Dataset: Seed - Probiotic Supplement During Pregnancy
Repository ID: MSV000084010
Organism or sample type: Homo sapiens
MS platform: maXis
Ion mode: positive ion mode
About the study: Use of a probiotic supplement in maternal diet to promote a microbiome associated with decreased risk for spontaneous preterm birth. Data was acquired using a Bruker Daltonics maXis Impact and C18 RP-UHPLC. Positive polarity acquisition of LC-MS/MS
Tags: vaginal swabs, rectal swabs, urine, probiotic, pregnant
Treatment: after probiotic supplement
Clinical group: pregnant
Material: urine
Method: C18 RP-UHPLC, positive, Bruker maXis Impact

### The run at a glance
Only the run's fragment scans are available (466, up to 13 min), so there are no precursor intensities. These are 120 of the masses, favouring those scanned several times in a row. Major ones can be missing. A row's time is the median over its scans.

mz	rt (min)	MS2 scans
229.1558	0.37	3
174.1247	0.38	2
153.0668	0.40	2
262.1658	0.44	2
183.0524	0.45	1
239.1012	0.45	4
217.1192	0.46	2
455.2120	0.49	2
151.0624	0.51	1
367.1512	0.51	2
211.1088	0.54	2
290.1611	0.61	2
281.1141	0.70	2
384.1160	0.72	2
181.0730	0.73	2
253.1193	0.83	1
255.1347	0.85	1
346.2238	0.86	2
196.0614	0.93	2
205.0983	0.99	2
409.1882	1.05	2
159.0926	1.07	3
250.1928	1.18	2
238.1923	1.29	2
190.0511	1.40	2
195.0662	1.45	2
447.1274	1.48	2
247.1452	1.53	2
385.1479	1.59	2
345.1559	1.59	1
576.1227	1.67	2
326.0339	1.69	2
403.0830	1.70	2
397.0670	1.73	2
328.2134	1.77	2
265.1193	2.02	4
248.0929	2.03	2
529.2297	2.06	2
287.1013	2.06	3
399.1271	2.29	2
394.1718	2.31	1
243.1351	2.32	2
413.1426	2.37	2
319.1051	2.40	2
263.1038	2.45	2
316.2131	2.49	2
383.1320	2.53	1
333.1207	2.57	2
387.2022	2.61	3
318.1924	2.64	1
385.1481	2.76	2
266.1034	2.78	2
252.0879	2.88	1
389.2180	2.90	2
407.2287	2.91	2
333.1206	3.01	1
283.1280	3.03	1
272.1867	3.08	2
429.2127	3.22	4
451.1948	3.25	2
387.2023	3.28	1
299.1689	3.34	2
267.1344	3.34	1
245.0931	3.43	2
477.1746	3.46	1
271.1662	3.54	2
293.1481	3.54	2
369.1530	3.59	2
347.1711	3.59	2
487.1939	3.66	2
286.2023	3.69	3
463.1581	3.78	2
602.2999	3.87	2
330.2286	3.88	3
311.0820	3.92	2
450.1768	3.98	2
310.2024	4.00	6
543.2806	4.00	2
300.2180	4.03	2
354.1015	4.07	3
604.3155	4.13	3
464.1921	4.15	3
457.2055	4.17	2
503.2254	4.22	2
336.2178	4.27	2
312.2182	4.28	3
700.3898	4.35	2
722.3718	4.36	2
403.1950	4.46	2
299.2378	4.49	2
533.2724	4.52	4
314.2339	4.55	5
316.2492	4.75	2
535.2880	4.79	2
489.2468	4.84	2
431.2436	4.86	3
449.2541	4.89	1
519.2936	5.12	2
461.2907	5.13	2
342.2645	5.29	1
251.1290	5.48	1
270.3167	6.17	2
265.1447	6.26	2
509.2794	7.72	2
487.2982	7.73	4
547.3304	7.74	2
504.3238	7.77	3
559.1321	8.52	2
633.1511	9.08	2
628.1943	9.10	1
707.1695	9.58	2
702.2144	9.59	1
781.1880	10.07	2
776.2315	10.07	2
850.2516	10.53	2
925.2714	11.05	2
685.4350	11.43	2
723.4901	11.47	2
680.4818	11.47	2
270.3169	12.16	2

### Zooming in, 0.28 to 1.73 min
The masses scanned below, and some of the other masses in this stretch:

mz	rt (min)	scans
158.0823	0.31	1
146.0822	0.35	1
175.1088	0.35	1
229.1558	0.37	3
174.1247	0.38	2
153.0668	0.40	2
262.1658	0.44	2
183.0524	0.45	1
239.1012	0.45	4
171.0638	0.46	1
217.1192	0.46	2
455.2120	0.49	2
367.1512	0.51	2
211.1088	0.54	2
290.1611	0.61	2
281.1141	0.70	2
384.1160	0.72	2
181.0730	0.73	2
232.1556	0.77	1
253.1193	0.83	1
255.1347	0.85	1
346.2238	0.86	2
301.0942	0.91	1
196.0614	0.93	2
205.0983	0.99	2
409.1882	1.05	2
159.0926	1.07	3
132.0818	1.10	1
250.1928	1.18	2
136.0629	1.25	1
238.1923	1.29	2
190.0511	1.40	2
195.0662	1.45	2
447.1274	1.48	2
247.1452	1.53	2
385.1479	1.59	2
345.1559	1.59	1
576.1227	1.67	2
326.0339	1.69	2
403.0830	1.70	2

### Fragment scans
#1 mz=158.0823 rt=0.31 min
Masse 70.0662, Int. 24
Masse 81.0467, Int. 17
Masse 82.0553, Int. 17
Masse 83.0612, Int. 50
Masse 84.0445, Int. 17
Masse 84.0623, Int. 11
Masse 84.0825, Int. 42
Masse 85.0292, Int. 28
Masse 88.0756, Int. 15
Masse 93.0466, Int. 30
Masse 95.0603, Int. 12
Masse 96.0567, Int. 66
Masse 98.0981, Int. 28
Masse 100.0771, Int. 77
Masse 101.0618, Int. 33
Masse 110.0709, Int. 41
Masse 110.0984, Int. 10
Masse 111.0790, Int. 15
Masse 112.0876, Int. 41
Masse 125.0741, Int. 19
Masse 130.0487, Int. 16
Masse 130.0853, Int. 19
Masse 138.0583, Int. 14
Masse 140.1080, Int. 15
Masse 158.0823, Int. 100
Ion formula probably C7H12NO3+.

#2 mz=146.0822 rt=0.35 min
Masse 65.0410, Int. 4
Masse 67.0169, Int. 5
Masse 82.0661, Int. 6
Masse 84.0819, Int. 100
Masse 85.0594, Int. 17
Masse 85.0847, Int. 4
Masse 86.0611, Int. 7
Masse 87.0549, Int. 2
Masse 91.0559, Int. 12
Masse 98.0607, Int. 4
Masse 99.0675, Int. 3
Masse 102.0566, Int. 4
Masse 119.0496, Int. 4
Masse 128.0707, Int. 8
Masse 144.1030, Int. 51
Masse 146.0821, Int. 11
Likely formula C6H11NO3 ([M+H]+, ion C6H12NO3+).
Peak assignments: 82.0661 C5H8N+ (loss of CH2O2 + H2O); 84.0819 C5H10N+ (loss of CH2O3); 98.0607 C5H8NO+ (loss of CH4O2); 128.0707 C6H10NO2+ (loss of H2O); 146.0821 C6H12NO3+ (precursor)

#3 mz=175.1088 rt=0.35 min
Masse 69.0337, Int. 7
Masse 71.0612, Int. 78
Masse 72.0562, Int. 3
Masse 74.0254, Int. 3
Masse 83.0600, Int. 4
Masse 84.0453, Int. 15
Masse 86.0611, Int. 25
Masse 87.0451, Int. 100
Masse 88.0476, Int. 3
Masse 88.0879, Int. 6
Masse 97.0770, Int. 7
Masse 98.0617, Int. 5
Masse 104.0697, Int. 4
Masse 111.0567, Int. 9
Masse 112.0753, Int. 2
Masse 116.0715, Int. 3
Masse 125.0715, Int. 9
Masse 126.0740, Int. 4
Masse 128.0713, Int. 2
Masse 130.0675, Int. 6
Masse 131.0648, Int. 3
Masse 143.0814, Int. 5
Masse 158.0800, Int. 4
Likely formula C7H14N2O3 ([M+H]+, ion C7H15N2O3+).
Peak assignments: 69.0337 C4H5O+; 71.0612 C3H7N2+; 84.0453 C4H6NO+ (loss of C3H9NO2); 86.0611 C4H8NO+ (loss of C3H7NO2); 87.0451 C4H7O2+ (loss of C3H8N2O); 97.0770 C5H9N2+ (loss of C2H6O3); 98.0617 C5H8NO+ (loss of C2H7NO2); 111.0567 C5H7N2O+; 125.0715 C6H9N2O+
Ranked candidates for C7H14N2O3 [M+H]+: 4-(3-aminopropanoylamino)butanoic acid, NCCC(=O)NCCCC(=O)O (0.26); Theanine, CCNC(=O)CCC(N)C(=O)O (0.04); not listed (0.70)

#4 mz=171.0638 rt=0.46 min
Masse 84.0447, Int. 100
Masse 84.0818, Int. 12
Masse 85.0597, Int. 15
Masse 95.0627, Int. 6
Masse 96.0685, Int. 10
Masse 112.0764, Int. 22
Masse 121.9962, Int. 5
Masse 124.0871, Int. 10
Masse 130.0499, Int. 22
No formula scored well. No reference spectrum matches.

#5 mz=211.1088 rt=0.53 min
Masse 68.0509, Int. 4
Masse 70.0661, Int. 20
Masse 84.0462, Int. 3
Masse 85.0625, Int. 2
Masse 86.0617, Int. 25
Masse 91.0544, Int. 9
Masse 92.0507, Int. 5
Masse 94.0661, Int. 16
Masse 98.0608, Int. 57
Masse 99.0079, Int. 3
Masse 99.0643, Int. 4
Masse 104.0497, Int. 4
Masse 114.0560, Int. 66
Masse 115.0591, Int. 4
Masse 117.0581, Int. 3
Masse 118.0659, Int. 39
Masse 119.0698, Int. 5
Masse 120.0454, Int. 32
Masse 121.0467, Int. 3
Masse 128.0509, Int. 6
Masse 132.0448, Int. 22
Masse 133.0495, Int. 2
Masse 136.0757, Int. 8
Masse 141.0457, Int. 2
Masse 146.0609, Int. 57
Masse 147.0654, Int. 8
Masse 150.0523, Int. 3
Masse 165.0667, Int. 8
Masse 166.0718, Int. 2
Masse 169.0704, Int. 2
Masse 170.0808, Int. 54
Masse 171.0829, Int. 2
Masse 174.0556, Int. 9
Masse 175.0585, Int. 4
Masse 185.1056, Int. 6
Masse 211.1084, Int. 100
Ion formula probably C10H15N2O3+.
Peak assignments: 68.0509 C4H6N+; 70.0661 C4H8N+; 91.0544 C7H7+; 92.0507 C6H6N+; 94.0661 C6H8N+; 98.0608 C5H8NO+; 99.0079 C4H3O3+; 104.0497 C7H6N+; 114.0560 C5H8NO2+ (loss of C5H7NO); 118.0659 C8H8N+ (loss of C2H7NO3); 120.0454 C7H6NO+ (loss of C3H9NO2); 128.0509 C9H6N+; 132.0448 C8H6NO+; 136.0757 C8H10NO+ (loss of C2H5NO2); 146.0609 C9H8NO+; 165.0667 C8H9N2O2+ (loss of C2H6O); 211.1084 C10H15N2O3+ (precursor)

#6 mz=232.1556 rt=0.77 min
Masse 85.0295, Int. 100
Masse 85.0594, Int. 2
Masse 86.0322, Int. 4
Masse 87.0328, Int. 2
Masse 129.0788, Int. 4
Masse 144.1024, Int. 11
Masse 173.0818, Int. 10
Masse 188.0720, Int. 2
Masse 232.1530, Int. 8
Lipid: CAR 4:0 (C11H21NO4, [M+H]+).
Peak assignments: 85.0295 C4H5O2+; 144.1024 C7H14NO2+ (loss of C4H8O2); 173.0818 C8H13O4+ (loss of C3H9N)

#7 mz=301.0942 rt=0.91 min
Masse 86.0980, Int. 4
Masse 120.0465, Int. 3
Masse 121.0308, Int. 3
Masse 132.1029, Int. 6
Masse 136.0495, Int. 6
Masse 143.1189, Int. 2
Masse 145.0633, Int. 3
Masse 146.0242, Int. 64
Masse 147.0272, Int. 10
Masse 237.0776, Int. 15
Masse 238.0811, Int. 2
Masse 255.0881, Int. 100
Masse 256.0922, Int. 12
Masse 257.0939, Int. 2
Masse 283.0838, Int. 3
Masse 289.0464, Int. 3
Likely formula C14H12N4O4 ([M+H]+, ion C14H13N4O4+).
Peak assignments: 237.0776 C13H9N4O+ (loss of CH2O2 + H2O); 255.0881 C13H11N4O2+ (loss of CH2O2)
Ranked candidates for C14H12N4O4 [M+H]+: O=C(O)C(Cc1cnc[nH]1)n1c(=O)[nH]c2ccccc2c1=O (in silico) (0.18); not listed (0.82)

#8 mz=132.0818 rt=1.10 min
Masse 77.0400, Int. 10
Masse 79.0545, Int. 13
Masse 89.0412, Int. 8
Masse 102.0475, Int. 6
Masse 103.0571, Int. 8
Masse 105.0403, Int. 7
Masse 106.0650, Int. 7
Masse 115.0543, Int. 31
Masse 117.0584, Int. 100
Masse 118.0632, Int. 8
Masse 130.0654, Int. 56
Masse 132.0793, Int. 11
Composition C9H10N+; not identified further. May be an in-source fragment.
Peak assignments: 77.0400 C6H5+ (loss of C3H5N); 79.0545 C6H7+ (loss of C3H3N); 106.0650 C7H8N+ (loss of C2H2); 115.0543 C9H7+ (loss of NH3); 117.0584 C8H7N+•

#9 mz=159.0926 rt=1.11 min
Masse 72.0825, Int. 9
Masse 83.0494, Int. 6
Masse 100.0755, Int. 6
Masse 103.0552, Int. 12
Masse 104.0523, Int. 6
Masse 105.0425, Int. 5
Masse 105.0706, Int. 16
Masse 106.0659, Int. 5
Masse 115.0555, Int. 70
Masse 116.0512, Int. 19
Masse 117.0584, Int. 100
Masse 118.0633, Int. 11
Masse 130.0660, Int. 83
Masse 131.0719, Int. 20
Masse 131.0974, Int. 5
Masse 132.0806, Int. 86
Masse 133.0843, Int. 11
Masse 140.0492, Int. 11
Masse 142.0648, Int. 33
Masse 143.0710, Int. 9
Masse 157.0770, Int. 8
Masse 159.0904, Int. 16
Likely formula C10H10N2 ([M+H]+, ion C10H11N2+).
Peak assignments: 103.0552 C8H7+ (loss of C2H4N2); 105.0706 C8H9+ (loss of C2H2N2); 106.0659 C7H8N+ (loss of C3H3N); 115.0555 C9H7+ (loss of CH4N2); 116.0512 C8H6N+ (loss of C2H5N); 117.0584 C8H7N+•; 130.0660 C9H8N+ (loss of CH3N)
Ranked candidates for C10H10N2 [M+H]+: 1,2,3,4-tetrahydropyrrolo[2,3-b]indole, c1ccc2c3c([nH]c2c1)NCC3 (0.39); 3-(aziridin-2-yl)-1H-indole, c1ccc2c(C3CN3)c[nH]c2c1 (0.10); 2-(1H-indol-3-yl)ethanimine, N=CCc1c[nH]c2ccccc12 (0.06); not listed (0.45)

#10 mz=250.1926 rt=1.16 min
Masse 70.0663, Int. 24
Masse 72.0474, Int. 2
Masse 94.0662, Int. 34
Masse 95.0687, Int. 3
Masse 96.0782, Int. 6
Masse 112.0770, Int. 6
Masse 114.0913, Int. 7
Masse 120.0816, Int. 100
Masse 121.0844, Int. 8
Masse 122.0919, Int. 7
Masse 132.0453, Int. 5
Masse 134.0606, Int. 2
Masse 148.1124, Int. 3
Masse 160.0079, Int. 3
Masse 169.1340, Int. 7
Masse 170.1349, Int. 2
Likely formula C14H23N3O ([M+H]+, ion C14H24N3O+).
Peak assignments: 70.0663 C4H8N+; 94.0662 C6H8N+; 112.0770 C6H10NO+; 114.0913 C6H12NO+; 120.0816 C8H10N+; 132.0453 C8H6NO+; 169.1340 C9H17N2O+ (loss of C5H7N)

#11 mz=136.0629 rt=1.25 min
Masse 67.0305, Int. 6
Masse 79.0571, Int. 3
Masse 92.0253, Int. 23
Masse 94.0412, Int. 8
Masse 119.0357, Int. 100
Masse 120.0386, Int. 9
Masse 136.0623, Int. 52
Composition C5H6N5+; not identified further. Class: Imidazopyrimidines.
Peak assignments: 67.0305 C3H3N2+ (loss of C2H3N3); 92.0253 C4H2N3+ (loss of CH4N2); 94.0412 C4H4N3+ (loss of CH2N2); 119.0357 C5H3N4+ (loss of NH3); 136.0623 C5H6N5+ (precursor)

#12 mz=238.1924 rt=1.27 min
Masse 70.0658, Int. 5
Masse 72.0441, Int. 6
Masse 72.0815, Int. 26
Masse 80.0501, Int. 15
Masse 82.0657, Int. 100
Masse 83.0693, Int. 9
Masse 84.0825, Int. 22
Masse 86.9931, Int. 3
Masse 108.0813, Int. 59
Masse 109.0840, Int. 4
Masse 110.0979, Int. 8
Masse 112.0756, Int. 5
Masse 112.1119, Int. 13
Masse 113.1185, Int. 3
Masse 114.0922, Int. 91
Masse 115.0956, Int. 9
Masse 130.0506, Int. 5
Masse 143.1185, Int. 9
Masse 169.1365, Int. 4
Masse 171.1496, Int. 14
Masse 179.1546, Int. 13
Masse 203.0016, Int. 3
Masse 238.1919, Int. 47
Ion formula probably C13H24N3O+.
Peak assignments: 70.0658 C4H8N+; 72.0441 C3H6NO+; 72.0815 C4H10N+; 80.0501 C5H6N+; 82.0657 C5H8N+; 108.0813 C7H10N+; 110.0979 C7H12N+; 112.0756 C6H10NO+; 112.1119 C7H14N+; 114.0922 C6H12NO+; 143.1185 C7H15N2O+ (loss of C6H9N); 171.1496 C9H19N2O+ (loss of C4H5N); 179.1546 C11H19N2+ (loss of C2H5NO); 238.1919 C13H24N3O+ (precursor)
Ranked candidates for C13H23N3O [M+H]+: CC(=O)NCCCCNCCCn1cccc1 (in silico) (0.13); N-cyclohexyl-N'-(2-(4-morpholinyl)ethyl)carbodiimide, C(=NCCN1CCOCC1)=NC1CCCCC1 (0.07); not listed (0.80)

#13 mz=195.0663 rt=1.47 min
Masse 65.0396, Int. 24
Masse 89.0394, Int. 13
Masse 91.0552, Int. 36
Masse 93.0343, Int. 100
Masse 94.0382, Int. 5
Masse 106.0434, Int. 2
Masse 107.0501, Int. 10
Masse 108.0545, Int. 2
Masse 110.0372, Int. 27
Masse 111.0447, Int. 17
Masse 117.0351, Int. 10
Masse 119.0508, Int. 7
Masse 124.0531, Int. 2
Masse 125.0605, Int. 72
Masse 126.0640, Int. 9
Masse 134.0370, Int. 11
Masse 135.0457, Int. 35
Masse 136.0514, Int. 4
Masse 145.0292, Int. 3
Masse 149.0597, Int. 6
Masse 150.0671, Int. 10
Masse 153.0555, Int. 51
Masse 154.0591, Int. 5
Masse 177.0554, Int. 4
Likely formula C10H10O4 ([M+H]+, ion C10H11O4+).
Peak assignments: 65.0396 C5H5+; 89.0394 C7H5+; 91.0552 C7H7+; 93.0343 C6H5O+; 107.0501 C7H7O+ (loss of C3H4O3); 110.0372 C6H6O2+•; 111.0447 C6H7O2+ (loss of C4H4O2); 117.0351 C8H5O+ (loss of C2H6O3); 119.0508 C8H7O+ (loss of C2H4O3); 125.0605 C7H9O2+ (loss of C3H2O2); 134.0370 C8H6O2+•; 135.0457 C8H7O2+ (loss of C2H4O2); 149.0597 C9H9O2+ (loss of CH2O2); 153.0555 C8H9O3+ (loss of C2H2O); 177.0554 C10H9O3+ (loss of H2O)
Ranked candidates for C10H10O4 [M+H]+: Vanillin acetate, COc1cc(C=O)ccc1OC(C)=O (0.44); 3-acetyl-4-hydroxy-5-methoxybenzaldehyde, COc1cc(C=O)cc(C(C)=O)c1O (0.05); COc1cc(C(C)=O)ccc1OC=O (in silico) (0.04); 4-(1,3-dioxol-2-yl)-2-methoxyphenol, COc1cc(C2OC=CO2)ccc1O (0.03); not listed (0.44)

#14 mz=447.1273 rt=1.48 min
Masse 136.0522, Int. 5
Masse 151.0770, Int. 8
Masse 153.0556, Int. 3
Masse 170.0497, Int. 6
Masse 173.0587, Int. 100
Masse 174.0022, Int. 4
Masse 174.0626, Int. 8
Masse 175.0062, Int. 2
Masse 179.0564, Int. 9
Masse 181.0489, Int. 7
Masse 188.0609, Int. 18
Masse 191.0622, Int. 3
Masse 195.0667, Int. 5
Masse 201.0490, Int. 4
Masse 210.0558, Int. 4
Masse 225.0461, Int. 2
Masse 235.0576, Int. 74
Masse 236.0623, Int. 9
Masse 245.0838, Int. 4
Ion formula probably C20H24NaO10+.
Peak assignments: 151.0770 C9H11O2+; 173.0587 C9H10NaO2+; 179.0564 C6H11O6+; 181.0489 C7H10NaO4+; 195.0667 C10H11O4+

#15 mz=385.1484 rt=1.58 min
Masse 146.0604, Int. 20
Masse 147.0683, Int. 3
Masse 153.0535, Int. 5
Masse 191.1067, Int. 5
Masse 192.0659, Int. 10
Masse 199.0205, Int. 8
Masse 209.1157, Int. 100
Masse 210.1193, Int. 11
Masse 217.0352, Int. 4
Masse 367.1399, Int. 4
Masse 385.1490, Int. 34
Likely formula C16H26O9 ([M+Na]+, ion C16H26NaO9+).
Peak assignments: 153.0535 C6H10NaO3+; 191.1067 C10H16NaO2+; 209.1157 C10H18NaO3+; 367.1399 C16H24NaO8+ (loss of H2O); 385.1490 C16H26NaO9+ (precursor)

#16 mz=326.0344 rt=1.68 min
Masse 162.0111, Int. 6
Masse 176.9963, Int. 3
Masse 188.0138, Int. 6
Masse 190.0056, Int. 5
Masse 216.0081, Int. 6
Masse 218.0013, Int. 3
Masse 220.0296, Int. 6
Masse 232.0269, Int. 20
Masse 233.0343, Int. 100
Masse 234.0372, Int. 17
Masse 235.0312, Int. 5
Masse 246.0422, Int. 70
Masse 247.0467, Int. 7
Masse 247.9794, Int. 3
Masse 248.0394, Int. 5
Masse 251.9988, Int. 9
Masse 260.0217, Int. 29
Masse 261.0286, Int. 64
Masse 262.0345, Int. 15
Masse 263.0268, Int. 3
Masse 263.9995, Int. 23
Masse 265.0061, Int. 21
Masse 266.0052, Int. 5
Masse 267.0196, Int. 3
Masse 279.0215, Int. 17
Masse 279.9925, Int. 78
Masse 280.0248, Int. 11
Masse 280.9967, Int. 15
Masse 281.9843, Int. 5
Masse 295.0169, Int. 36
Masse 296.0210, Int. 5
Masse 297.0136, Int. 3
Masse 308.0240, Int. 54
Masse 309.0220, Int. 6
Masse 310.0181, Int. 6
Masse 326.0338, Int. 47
Losses from the precursor: H2O to 308.0240, C2H6O to 279.9925. Formula candidates: C13H12NO7S+, score 0.65. Top candidate: [M+H]+ of C13H11NO7S. If C13H12NO7S+: fragment formulas: 308.0240 C13H10NO6S+, 279.9925 C11H6NO6S+, 263.9995 C11H6NO5S+, 251.9988 C10H6NO5S+, 248.0394 C12H10NO3S+, 246.0422 C12H8NO5+, 232.0269 C11H6NO5+. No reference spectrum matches.

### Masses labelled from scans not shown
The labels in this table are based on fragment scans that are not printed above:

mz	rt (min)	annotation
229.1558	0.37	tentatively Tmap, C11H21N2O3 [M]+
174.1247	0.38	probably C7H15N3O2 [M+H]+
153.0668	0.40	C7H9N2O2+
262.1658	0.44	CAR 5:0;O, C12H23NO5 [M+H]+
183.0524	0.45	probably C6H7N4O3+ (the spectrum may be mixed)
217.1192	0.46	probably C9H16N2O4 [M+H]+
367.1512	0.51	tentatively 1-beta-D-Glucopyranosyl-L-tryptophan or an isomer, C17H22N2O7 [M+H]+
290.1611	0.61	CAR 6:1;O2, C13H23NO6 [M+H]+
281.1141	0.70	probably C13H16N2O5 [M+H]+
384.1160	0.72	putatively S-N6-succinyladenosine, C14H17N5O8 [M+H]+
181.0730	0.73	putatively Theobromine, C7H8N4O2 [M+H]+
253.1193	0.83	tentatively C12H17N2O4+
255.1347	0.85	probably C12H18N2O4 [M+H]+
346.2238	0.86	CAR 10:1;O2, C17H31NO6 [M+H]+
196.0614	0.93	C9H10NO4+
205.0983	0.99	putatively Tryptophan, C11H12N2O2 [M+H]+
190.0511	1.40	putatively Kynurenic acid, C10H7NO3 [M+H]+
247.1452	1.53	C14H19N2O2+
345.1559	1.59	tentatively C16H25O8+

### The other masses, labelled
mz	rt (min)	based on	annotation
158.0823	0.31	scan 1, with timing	probably [M+H-NH3]+ of the molecule that gives 175.1088 (C7H14N2O3)
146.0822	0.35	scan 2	probably C6H11NO3 [M+H]+
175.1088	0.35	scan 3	probably C7H14N2O3 [M+H]+
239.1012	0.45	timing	probably [M+Na]+ of the molecule that gives 217.1192 (C9H16N2O4)
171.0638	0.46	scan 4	no label
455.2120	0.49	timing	probably [2M+Na]+ of the molecule that gives 217.1192 (C9H16N2O4)
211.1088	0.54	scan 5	tentatively C10H15N2O3+
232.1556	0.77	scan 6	CAR 4:0, C11H21NO4 [M+H]+
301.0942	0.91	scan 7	probably C14H12N4O4 [M+H]+
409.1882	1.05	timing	probably [2M+H]+ of the molecule that gives 205.0983 (putatively Tryptophan)
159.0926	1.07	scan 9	probably C10H10N2 [M+H]+
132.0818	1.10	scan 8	C9H10N+
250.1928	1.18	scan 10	probably C14H23N3O [M+H]+
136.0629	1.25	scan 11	C5H6N5+
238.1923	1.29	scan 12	tentatively C13H24N3O+
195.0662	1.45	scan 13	probably C10H10O4 [M+H]+
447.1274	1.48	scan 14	tentatively C20H24NaO10+
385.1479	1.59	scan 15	probably C16H26O9 [M+Na]+
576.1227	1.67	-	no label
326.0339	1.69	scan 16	no label
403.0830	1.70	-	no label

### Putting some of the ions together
- At 0.35 min, 2 masses probably come from one molecule, C7H14N2O3: 175.1088 [M+H]+ and 158.0823 [M+H-NH3]+.
- At 0.46 min, 3 masses probably come from one molecule, C9H16N2O4: 217.1192 [M+H]+, 239.1012 [M+Na]+ and 455.2120 [2M+Na]+.
- At 0.99 min, 2 masses probably come from one molecule, putatively Tryptophan (C11H12N2O2): 205.0983 [M+H]+ and 409.1882 [2M+H]+.